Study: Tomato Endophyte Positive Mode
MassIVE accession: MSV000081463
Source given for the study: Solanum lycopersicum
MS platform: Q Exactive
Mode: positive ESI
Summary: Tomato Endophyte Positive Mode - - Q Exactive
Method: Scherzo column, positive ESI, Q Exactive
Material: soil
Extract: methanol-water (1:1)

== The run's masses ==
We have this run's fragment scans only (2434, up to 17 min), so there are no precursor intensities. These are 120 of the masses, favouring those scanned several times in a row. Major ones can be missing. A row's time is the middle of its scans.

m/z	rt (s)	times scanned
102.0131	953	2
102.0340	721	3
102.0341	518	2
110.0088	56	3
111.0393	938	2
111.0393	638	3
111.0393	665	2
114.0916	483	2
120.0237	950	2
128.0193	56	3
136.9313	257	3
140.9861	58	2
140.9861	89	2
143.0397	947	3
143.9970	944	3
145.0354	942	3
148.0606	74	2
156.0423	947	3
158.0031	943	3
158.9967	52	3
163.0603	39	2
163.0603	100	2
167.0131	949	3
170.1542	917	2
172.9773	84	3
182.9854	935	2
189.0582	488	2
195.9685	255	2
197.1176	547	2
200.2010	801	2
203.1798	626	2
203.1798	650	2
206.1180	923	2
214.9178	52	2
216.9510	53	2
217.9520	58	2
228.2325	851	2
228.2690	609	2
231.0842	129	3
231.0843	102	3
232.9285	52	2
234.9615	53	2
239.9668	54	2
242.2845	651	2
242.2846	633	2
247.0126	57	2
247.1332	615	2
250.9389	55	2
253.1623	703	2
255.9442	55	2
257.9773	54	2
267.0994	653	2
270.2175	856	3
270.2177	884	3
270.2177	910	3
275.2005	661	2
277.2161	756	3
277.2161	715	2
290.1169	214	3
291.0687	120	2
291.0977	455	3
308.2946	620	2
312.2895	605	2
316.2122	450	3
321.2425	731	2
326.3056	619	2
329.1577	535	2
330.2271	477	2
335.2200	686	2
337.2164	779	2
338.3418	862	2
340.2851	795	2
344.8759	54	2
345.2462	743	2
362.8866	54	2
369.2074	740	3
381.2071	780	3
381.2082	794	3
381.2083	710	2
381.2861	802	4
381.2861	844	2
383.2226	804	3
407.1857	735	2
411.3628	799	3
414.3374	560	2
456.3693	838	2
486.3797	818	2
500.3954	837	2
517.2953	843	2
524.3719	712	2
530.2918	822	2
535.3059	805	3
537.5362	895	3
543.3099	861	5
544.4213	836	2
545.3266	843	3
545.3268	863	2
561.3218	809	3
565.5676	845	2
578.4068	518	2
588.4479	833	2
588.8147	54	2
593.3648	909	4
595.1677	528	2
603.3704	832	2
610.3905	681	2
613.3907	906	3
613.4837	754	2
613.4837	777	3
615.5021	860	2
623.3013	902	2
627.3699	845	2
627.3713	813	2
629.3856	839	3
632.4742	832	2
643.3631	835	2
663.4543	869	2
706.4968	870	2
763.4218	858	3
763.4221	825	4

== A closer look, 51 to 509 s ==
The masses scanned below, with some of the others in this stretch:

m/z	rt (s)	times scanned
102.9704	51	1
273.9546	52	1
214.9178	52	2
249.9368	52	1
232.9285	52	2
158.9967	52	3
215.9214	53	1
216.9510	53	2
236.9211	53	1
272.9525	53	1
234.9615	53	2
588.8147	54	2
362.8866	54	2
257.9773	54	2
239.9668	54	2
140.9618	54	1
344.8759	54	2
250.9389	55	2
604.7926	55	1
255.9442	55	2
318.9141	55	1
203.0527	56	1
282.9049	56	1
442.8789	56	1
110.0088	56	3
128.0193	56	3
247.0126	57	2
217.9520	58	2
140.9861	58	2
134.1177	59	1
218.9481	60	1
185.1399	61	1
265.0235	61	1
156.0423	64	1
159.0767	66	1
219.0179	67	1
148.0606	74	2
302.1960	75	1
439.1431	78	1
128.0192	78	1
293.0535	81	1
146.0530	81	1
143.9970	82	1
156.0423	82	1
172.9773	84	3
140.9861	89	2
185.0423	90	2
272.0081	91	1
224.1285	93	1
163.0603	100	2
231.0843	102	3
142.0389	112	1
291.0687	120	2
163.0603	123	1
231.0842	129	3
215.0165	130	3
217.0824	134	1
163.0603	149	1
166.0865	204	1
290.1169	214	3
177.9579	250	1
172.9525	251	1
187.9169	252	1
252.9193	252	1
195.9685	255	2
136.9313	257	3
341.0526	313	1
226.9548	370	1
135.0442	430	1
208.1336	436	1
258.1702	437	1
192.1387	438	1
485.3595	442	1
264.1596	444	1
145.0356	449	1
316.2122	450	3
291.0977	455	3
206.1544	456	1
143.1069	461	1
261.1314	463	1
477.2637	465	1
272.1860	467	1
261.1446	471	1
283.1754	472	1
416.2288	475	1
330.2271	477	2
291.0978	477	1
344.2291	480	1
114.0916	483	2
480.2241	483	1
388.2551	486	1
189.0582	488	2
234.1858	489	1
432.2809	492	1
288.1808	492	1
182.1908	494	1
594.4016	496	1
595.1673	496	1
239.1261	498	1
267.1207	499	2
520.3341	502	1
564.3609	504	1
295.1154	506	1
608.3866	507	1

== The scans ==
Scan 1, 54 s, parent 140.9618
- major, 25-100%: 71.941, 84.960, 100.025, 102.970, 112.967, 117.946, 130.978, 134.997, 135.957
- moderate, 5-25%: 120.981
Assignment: Reads as inorganic or metal-containing ion. (p = 0.80)

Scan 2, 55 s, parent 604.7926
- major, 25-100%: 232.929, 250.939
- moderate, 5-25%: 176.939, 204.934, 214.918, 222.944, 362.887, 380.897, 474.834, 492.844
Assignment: Reads as inorganic or metal-containing ion. (p = 0.80)

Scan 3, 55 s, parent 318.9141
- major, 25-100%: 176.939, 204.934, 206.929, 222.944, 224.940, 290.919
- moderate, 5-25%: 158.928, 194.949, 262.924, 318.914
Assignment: Reads as inorganic or metal-containing ion. (p = 0.80)

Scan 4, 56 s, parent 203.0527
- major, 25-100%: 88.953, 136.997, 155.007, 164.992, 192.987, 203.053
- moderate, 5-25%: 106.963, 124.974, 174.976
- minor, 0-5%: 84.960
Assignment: Ion formula probably C6H12NaO6+. A better scan would help confirm this. Much of the strong signal is not assigned to this ion.

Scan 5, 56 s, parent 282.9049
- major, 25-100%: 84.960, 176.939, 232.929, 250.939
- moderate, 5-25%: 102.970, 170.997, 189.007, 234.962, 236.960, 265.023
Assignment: Reads as inorganic or metal-containing ion. (p = 0.80)

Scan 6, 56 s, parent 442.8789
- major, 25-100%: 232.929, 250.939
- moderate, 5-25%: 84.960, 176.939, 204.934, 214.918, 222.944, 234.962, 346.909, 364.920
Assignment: Reads as inorganic or metal-containing ion. (p = 0.80)

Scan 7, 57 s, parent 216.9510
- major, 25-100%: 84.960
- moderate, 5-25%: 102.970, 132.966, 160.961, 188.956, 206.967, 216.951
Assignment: Reads as inorganic or metal-containing ion. (p = 0.80)

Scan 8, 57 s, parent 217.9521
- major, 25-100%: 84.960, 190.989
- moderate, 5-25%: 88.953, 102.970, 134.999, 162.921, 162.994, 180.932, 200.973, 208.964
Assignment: Reads as inorganic or metal-containing ion. (p = 0.80)

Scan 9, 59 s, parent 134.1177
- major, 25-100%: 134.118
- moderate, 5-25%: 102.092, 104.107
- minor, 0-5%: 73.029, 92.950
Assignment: Ion formula C6H16NO2+; adduct and structure open. (p = 1.00).
Assigned peaks:
- 73.029 C3H5O2+
- 102.092 C5H12NO+ (loss of CH4O)
- 104.107 C5H14NO+ (loss of CH2O)
- 134.118 C6H16NO2+ precursor

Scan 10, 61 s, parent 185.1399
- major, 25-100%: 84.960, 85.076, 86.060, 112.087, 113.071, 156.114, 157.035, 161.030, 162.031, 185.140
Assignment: Ion formula C8H17N4O+; adduct and structure open. Another ion of the same compound would help confirm this.

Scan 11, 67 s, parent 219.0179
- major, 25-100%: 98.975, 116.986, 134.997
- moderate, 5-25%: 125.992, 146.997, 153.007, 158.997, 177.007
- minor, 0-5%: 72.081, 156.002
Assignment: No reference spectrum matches. Tentative formulas, best first: C4H13O6P2+ 0.48. Mass differences fit C2H2O to 177.007, C2H4O2 to 158.997.

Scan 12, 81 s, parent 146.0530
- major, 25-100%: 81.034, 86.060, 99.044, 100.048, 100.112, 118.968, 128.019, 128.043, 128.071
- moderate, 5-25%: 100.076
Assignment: Ion formula C6H9O4+; adduct and structure open. What was isolated is the M+1 isotope of that ion.

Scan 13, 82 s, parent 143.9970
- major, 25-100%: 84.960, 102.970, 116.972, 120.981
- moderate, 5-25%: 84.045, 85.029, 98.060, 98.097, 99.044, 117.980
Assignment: Reads as inorganic or metal-containing ion. A better scan would help confirm this. (p = 0.78)

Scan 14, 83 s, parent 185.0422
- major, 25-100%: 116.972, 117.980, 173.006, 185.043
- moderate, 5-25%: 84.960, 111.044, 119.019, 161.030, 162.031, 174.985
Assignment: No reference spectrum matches. Formula: undetermined.

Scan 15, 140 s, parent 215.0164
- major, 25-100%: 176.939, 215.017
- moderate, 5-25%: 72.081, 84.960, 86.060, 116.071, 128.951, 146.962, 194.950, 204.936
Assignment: Reads as inorganic or metal-containing ion. (p = 0.80)

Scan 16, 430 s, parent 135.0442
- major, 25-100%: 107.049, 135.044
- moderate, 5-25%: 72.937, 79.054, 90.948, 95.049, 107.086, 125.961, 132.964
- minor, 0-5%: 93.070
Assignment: Ion formula C8H7O2+; adduct and structure open. (p = 1.00).
Assigned peaks:
- 79.054 C6H7+ (loss of C2O2)
- 107.049 C7H7O+ (loss of CO)
- 135.044 C8H7O2+ precursor
Structure candidates, most likely first:
- 9% Mandelic acid, O=C(O)C(O)c1ccccc1 as [M+H-H2O]+
- 5% Phenoxyacetic acid, O=C(O)COc1ccccc1 as [M+H-H2O]+
- 4% 4-hydroxyphenylacetic acid, O=C(O)Cc1ccc(O)cc1 as [M+H-H2O]+
- 4% 2-Coumaranone, O=C1Cc2ccccc2O1 as [M+H]+
- 3% 3-Hydroxyphenylacetic acid, O=C(O)Cc1cccc(O)c1 as [M+H-H2O]+
- 75% other

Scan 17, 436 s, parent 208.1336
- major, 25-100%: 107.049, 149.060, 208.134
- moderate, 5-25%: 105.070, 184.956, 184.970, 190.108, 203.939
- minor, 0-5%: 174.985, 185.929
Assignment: Ion formula C12H18NO2+; adduct and structure open. (p = 0.99).
Assigned peaks:
- 105.070 C8H9+
- 107.049 C7H7O+
- 149.060 C9H9O2+ (loss of C3H9N)
- 208.134 C12H18NO2+ precursor
Structure candidates, most likely first:
- 10% C[N+](C)(C)Cc1ccc(CC(=O)O)cc1 as [M]+ (in silico)
- 5% Phenylalanine betaine, C[N+](C)(C)C(Cc1ccccc1)C(=O)[O-] as [M]+
- 85% other

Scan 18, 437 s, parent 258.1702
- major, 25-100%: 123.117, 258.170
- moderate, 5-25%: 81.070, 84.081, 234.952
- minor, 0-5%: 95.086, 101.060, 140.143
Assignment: C13H24NO4+; most likely C13H23NO4 as [M+H]+. No structure assigned. (p = 0.97).
Assigned peaks:
- 81.070 C6H9+
- 84.081 C5H10N+
- 95.086 C7H11+
- 101.060 C5H9O2+
- 123.117 C9H15+
- 140.143 C9H18N+
- 258.170 C13H24NO4+ precursor
Structure candidates for C13H23NO4 [M+H]+, most likely first:
- 49% 4-oxo-4-(2,2,6,6-tetramethylpiperidin-4-yl)oxybutanoic acid, CC1(C)CC(OC(=O)CCC(=O)O)CC(C)(C)N1
- 51% other

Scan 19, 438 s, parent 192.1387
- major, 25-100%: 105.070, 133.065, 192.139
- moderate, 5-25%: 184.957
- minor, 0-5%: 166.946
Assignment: Ion formula C12H18NO+; adduct and structure open. (p = 1.00).
Assigned peaks:
- 105.070 C8H9+ (loss of C4H9NO)
- 133.065 C9H9O+ (loss of C3H9N)
- 192.139 C12H18NO+ precursor
Structure candidates for C12H18NO [M]+, most likely first:
- 45% (4-acetylphenyl)methyl-trimethylazanium, CC(=O)c1ccc(C[N+](C)(C)C)cc1
- 55% other

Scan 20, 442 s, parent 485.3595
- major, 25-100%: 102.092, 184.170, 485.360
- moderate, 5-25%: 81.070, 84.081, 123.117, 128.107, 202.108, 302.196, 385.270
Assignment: C26H49N2O6+; most likely C26H48N2O6 as [M+H]+. No structure assigned. (p = 0.97).
Assigned peaks:
- 81.070 C6H9+
- 84.081 C5H10N+
- 102.092 C5H12NO+
- 123.117 C9H15+
- 128.107 C7H14NO+
- 184.170 C11H22NO+
- 202.108 C9H16NO4+
- 302.196 C15H28NO5+
- 385.270 C20H37N2O5+
- 485.360 C26H49N2O6+ precursor
Structure candidates for C26H48N2O6 [M+H]+, most likely first:
- 49% CC1(C)CC(OC(=O)CCC(=O)OC2CC(C)(C)N(CCO)C(C)(C)C2)CC(C)(C)N1CCO
- 5% CCON1C(C)(C)CC(OC(=O)CCC(=O)OC2CC(C)(C)N(OCC)C(C)(C)C2)CC1(C)C
- 46% other

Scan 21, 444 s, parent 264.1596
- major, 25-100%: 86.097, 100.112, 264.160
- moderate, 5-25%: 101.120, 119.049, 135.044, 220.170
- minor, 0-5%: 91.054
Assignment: Ion formula probably C15H22NO3+. (p = 0.60).
Assigned peaks:
- 86.097 C5H12N+
- 91.054 C7H7+
- 100.112 C6H14N+
- 119.049 C8H7O+
- 135.044 C8H7O2+
- 220.170 C14H22NO+ (loss of CO2)
- 264.160 C15H22NO3+ precursor

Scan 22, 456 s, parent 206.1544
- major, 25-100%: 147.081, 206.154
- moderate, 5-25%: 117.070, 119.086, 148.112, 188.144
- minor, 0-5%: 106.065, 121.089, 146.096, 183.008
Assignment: Ion formula C13H20NO+; adduct and structure open. (p = 0.99).
Assigned peaks:
- 106.065 C7H8N+
- 117.070 C9H9+ (loss of C4H11NO)
- 119.086 C9H11+ (loss of C4H9NO)
- 146.096 C10H12N+ (loss of C3H8O)
- 147.081 C10H11O+ (loss of C3H9N)
- 148.112 C10H14N+ (loss of C3H6O)
- 188.144 C13H18N+ (loss of H2O)
- 206.154 C13H20NO+ precursor

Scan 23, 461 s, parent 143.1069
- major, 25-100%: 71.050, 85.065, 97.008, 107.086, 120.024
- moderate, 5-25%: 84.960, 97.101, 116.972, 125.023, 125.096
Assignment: Ion formula C8H15O2+; adduct and structure open.

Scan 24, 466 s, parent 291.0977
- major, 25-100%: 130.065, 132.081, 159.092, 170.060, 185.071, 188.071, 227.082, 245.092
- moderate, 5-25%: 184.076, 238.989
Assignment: Malonyltryptophan, O=C(O)CC(=O)NC(Cc1c[nH]c2ccccc12)C(=O)O or a close isomer (C14H14N2O5, [M+H]+). (p = 0.93).
Assigned peaks:
- 130.065 C9H8N+
- 132.081 C9H10N+
- 159.092 C10H11N2+
- 170.060 C11H8NO+
- 184.076 C12H10NO+
- 185.071 C11H9N2O+
- 188.071 C11H10NO2+
- 227.082 C13H11N2O2+ (loss of CH2O2 + H2O)
- 245.092 C13H13N2O3+ (loss of CH2O2)
Structure candidates for C14H14N2O5 [M+H]+, most likely first:
- 34% Malonyltryptophan, O=C(O)CC(=O)NC(Cc1c[nH]c2ccccc12)C(=O)O
- 66% other

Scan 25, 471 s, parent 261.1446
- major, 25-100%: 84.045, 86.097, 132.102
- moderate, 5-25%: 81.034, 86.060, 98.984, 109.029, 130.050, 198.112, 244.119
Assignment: Neutral formula C11H20N2O5 ([M+H]+); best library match gamma-Glutamylleucine, SMILES N(=C(O)CCC(N)C(=O)O)C(CC(C)C)C(=O)O. Stereochemistry is not determined.
Assigned peaks:
- 84.045 C4H6NO+
- 86.060 C4H8NO+
- 86.097 C5H12N+
- 130.050 C5H8NO3+
- 132.102 C6H14NO2+
- 198.112 C10H16NO3+ (loss of CH5NO2)
- 244.119 C11H18NO5+ (loss of NH3)

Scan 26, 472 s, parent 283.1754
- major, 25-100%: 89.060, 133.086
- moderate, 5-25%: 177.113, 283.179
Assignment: Neutral formula C12H26O7 ([M+H]+); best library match Hexaethylene glycol, SMILES OCCOCCOCCOCCOCCOCCO. No standard was run, so an isomer is possible.
Assigned peaks:
- 89.060 C4H9O2+ from *CCOCCO
- 133.086 C6H13O3+ from *CCOCCOCCO
- 177.113 C8H17O4+ from *CCOCCOCCOCCO

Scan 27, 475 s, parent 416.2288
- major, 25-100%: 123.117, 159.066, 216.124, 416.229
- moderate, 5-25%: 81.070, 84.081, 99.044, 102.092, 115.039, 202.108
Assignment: C20H34NO8+; most likely C20H33NO8 as [M+H]+. No structure assigned. (p = 0.94).
Assigned peaks:
- 81.070 C6H9+
- 84.081 C5H10N+
- 99.044 C5H7O2+
- 102.092 C5H12NO+
- 115.039 C5H7O3+
- 123.117 C9H15+
- 159.066 C7H11O4+
- 202.108 C9H16NO4+
- 216.124 C10H18NO4+
- 416.229 C20H34NO8+ precursor

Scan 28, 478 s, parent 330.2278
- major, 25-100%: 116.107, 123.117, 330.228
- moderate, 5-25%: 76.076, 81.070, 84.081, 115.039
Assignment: C17H32NO5+; most likely C17H31NO5 as [M+H]+. No structure assigned. (p = 0.97). Likely class: Fatty Acyls.
Assigned peaks:
- 76.076 C3H10NO+
- 81.070 C6H9+
- 84.081 C5H10N+
- 115.039 C5H7O3+
- 116.107 C6H14NO+
- 123.117 C9H15+
- 330.228 C17H32NO5+ precursor
Structure candidates for C17H31NO5 [M+H]+, most likely first:
- 9% COCCN1C(C)(C)CC(OC(=O)CCCC(=O)O)CC1(C)C (in silico)
- 6% COCCN1C(C)(C)CC(OC(=O)CCC(=O)OC)CC1(C)C (in silico)
- 85% other

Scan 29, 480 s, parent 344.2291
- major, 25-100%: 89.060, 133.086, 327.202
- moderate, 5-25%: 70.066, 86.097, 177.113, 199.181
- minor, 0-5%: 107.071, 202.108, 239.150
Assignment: Ion formula C14H34NO8+; adduct and structure open. (p = 1.00). Likely class: Organooxygen compounds.
Assigned peaks:
- 89.060 C4H9O2+
- 107.071 C4H11O3+
- 133.086 C6H13O3+
- 177.113 C8H17O4+
- 239.150 C10H23O6+
- 327.202 C14H31O8+ (loss of NH3)

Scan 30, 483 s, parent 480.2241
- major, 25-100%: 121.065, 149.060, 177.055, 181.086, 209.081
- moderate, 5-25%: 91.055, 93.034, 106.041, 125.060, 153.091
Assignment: C24H34NO9+; most likely C24H30O9 as [M+NH4]+. No structure assigned. (p = 0.96).
Assigned peaks:
- 91.055 C7H7+
- 93.034 C6H5O+
- 106.041 C7H6O+•
- 121.065 C8H9O+
- 125.060 C7H9O2+
- 149.060 C9H9O2+
- 153.091 C9H13O2+
- 177.055 C10H9O3+
- 181.086 C10H13O3+
- 209.081 C11H13O4+

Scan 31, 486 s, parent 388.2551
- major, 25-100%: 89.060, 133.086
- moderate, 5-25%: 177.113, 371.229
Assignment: [M+NH4]+ of C16H34O9: Octaethylene glycol, OCCOCCOCCOCCOCCOCCOCCOCCO. (p = 0.91). Likely class: Organooxygen compounds.
Assigned peaks:
- 89.060 C4H9O2+ from *CCOCCO
- 133.086 C6H13O3+ from *CCOCCOCCO
- 177.113 C8H17O4+ from *CCOCCOCCOCCO
- 371.229 C16H35O9+ (loss of NH3)
Structure candidates for C16H34O9 [M+NH4]+, most likely first:
- 91% Octaethylene glycol, OCCOCCOCCOCCOCCOCCOCCOCCO
- 9% other

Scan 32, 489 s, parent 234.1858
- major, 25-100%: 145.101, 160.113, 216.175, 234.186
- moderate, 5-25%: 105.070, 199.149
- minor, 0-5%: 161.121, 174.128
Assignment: C15H24NO+; most likely C15H23NO as [M+H]+. No structure assigned. (p = 0.95).
Assigned peaks:
- 105.070 C8H9+
- 145.101 C11H13+ (loss of C4H11NO)
- 160.113 C11H14N+ (loss of C4H10O)
- 174.128 C12H16N+ (loss of C3H8O)
- 199.149 C15H19+ (loss of H2O + NH3)
- 216.175 C15H22N+ (loss of H2O)
- 234.186 C15H24NO+ precursor
Structure candidates for C15H23NO [M+H]+, most likely first:
- 10% Cananodine, Cc1ccc2c(n1)CC(C(C)(C)O)CCC2C
- 90% other

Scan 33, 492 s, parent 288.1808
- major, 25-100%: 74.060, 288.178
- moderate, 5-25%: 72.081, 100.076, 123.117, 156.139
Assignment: C14H26NO5+; most likely C14H25NO5 as [M+H]+. No structure assigned. (p = 0.99).
Assigned peaks:
- 72.081 C4H10N+
- 74.060 C3H8NO+
- 100.076 C5H10NO+
- 123.117 C9H15+
- 156.139 C9H18NO+
- 288.178 C14H26NO5+ precursor
Structure candidates for C14H25NO5 [M+H]+, most likely first:
- 16% COC(=O)CCC(=O)OC1CC(C)(C)N(O)C(C)(C)C1
- 11% CC1(C)CC(OC(=O)CCCC(=O)O)CC(C)(C)N1O (in silico)
- 4% CC(CC(=O)O)C(=O)OC1CC(C)(C)N(O)C(C)(C)C1
- 69% other

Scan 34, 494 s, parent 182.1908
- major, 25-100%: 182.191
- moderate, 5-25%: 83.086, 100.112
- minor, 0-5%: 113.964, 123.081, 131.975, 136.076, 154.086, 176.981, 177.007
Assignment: Ion formula C12H24N+; adduct and structure open. (p = 1.00). Likely class: Organonitrogen compounds.
Assigned peaks:
- 83.086 C6H11+ (loss of C6H13N)
- 100.112 C6H14N+ (loss of C6H10)
- 182.191 C12H24N+ precursor

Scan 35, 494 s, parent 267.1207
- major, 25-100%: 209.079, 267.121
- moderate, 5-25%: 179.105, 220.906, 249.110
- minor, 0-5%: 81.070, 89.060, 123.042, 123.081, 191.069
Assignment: C12H20NaO5+; most likely C12H20O5 as [M+Na]+. No structure assigned. (p = 0.94).
Assigned peaks:
- 81.070 C6H9+
- 89.060 C4H9O2+
- 123.042 C5H8NaO2+
- 123.081 C8H11O+
- 179.105 C9H16NaO2+ (loss of C3H4O3)
- 191.069 C9H12NaO3+ (loss of C3H8O2)
- 209.079 C9H14NaO4+ (loss of C3H6O)
- 249.110 C12H18NaO4+ (loss of H2O)
- 267.121 C12H20NaO5+ precursor

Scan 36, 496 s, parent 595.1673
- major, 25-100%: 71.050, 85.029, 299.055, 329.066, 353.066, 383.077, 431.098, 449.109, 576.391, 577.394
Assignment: Ion formula C27H31O15+; adduct and structure open. (p = 0.92).
Assigned peaks:
- 71.050 C4H7O+
- 85.029 C4H5O2+
- 299.055 C16H11O6+
- 329.066 C17H13O7+
- 353.066 C19H13O7+
- 383.077 C20H15O8+
- 431.098 C21H19O10+
- 449.109 C21H21O11+

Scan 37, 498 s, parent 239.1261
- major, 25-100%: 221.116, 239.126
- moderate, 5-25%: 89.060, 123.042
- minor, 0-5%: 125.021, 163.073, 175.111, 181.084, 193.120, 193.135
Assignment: C11H20NaO4+; most likely C11H20O4 as [M+Na]+. No structure assigned. (p = 0.95).
Assigned peaks:
- 89.060 C4H9O2+
- 123.042 C5H8NaO2+
- 125.021 C4H6NaO3+
- 163.073 C8H12NaO2+ (loss of C3H8O2)
- 181.084 C8H14NaO3+ (loss of C3H6O)
- 193.120 C10H18NaO2+ (loss of CH2O2)
- 221.116 C11H18NaO3+ (loss of H2O)
- 239.126 C11H20NaO4+ precursor

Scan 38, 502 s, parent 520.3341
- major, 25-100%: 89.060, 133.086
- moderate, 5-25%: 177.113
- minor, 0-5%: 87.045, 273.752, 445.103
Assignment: [M+NH4]+ of C22H46O12: undecaethylene glycol, OCCOCCOCCOCCOCCOCCOCCOCCOCCOCCOCCO. (p = 0.95). Likely class: Organooxygen compounds.
Assigned peaks:
- 87.045 C4H7O2+
- 89.060 C4H9O2+ from *CCOCCO
- 133.086 C6H13O3+ from *CCOCCOCCO
- 177.113 C8H17O4+ from *CCOCCOCCOCCO
Structure candidates for C22H46O12 [M+NH4]+, most likely first:
- 95% undecaethylene glycol, OCCOCCOCCOCCOCCOCCOCCOCCOCCOCCOCCO
- 5% other

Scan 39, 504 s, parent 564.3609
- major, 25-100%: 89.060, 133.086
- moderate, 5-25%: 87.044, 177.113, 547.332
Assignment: [M+NH4]+ of C24H50O13. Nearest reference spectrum dodecaethylene glycol, OCCOCCOCCOCCOCCOCCOCCOCCOCCOCCOCCOCCO; the fit is partial, so an isomer is as likely.
Assigned peaks:
- 87.044 C4H7O2+
- 89.060 C4H9O2+
- 133.086 C6H13O3+
- 177.113 C8H17O4+
- 547.332 C24H51O13+ (loss of NH3)

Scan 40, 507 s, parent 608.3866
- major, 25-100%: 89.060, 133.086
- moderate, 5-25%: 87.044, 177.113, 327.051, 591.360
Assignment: [M+NH4]+ of C26H54O14: HO-PEG13-OH, OCCOCCOCCOCCOCCOCCOCCOCCOCCOCCOCCOCCOCCO. (p = 0.96).
Assigned peaks:
- 87.044 C4H7O2+
- 89.060 C4H9O2+ from *CCOCCO
- 133.086 C6H13O3+ from *CCOCCOCCO
- 177.113 C8H17O4+ from *CCOCCOCCOCCO
- 591.360 C26H55O14+ (loss of NH3)
Structure candidates for C26H54O14 [M+NH4]+, most likely first:
- 96% HO-PEG13-OH, OCCOCCOCCOCCOCCOCCOCCOCCOCCOCCOCCOCCOCCO
- 4% other

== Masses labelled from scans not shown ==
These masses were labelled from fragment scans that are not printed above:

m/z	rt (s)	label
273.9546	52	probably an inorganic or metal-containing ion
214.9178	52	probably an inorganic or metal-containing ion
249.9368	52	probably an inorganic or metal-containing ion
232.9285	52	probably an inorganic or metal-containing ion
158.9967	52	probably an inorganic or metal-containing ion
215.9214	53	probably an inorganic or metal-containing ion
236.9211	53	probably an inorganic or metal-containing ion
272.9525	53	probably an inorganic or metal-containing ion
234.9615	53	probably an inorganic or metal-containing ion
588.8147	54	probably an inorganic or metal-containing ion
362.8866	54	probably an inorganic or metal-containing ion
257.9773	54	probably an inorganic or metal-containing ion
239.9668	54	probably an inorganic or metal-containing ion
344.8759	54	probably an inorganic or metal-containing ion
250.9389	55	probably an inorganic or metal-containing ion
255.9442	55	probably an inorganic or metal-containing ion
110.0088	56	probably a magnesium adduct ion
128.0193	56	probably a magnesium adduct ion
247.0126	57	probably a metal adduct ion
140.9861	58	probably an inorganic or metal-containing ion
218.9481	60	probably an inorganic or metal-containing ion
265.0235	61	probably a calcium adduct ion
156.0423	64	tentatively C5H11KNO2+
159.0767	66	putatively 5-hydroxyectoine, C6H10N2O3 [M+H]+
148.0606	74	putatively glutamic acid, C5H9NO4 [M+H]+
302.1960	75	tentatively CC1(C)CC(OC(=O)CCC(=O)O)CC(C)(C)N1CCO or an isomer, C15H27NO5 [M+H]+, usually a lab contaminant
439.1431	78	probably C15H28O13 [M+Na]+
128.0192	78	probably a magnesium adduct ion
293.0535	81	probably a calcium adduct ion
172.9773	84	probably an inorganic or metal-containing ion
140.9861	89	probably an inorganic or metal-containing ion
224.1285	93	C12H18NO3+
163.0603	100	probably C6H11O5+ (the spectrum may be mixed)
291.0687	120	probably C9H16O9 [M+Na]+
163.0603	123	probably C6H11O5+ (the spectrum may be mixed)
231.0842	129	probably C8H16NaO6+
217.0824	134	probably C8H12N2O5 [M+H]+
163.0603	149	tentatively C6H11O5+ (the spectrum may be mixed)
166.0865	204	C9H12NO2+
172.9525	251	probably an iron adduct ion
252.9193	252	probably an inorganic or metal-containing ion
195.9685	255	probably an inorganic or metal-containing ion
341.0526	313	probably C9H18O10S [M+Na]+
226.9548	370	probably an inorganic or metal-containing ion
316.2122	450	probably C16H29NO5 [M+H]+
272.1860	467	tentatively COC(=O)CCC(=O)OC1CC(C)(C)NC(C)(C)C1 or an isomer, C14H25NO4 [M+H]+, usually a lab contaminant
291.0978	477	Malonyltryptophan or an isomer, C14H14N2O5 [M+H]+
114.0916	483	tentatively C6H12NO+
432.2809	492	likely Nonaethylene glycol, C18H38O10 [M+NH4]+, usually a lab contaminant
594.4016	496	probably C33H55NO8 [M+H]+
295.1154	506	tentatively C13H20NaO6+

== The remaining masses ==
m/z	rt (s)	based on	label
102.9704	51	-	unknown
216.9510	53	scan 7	probably an inorganic or metal-containing ion
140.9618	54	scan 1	probably an inorganic or metal-containing ion
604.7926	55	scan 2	probably an inorganic or metal-containing ion
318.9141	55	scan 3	probably an inorganic or metal-containing ion
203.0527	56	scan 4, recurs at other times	tentatively C6H12NaO6+ (the spectrum may be mixed) (perhaps background, or a peak's tail)
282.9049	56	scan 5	probably an inorganic or metal-containing ion
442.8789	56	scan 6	probably an inorganic or metal-containing ion
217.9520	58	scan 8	probably an inorganic or metal-containing ion
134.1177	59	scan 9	C6H16NO2+
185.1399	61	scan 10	probably C8H17N4O+
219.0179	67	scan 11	unknown
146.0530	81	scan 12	perhaps an isotope peak of C6H9O4+
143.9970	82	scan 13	probably an inorganic or metal-containing ion
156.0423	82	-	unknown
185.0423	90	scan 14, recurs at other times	unknown (perhaps background, or a peak's tail)
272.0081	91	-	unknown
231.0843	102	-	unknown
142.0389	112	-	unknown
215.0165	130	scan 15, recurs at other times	probably an inorganic or metal-containing ion (perhaps background, or a peak's tail)
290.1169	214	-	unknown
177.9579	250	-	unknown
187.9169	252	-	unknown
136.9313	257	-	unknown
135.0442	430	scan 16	C8H7O2+
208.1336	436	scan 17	C12H18NO2+
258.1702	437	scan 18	probably C13H23NO4 [M+H]+
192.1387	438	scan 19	C12H18NO+
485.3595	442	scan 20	probably C26H48N2O6 [M+H]+
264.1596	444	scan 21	tentatively C15H22NO3+
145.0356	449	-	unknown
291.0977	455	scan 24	Malonyltryptophan or an isomer, C14H14N2O5 [M+H]+
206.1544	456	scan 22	C13H20NO+
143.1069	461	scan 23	probably C8H15O2+
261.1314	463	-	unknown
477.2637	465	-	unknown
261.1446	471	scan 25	putatively gamma-Glutamylleucine or an isomer, C11H20N2O5 [M+H]+
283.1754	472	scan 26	putatively Hexaethylene glycol, C12H26O7 [M+H]+, usually a lab contaminant
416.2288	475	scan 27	probably C20H33NO8 [M+H]+
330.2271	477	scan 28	probably C17H31NO5 [M+H]+
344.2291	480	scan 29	C14H34NO8+
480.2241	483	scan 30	probably C24H30O9 [M+NH4]+
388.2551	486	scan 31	Octaethylene glycol, C16H34O9 [M+NH4]+, usually a lab contaminant
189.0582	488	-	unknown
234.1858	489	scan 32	probably C15H23NO [M+H]+
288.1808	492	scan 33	probably C14H25NO5 [M+H]+
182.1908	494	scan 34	C12H24N+
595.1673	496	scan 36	C27H31O15+
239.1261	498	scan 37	probably C11H20O4 [M+Na]+
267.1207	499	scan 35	probably C12H20O5 [M+Na]+
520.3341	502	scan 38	undecaethylene glycol, C22H46O12 [M+NH4]+, usually a lab contaminant
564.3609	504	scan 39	tentatively dodecaethylene glycol or an isomer, C24H50O13 [M+NH4]+, usually a lab contaminant
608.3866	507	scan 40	HO-PEG13-OH, C26H54O14 [M+NH4]+, usually a lab contaminant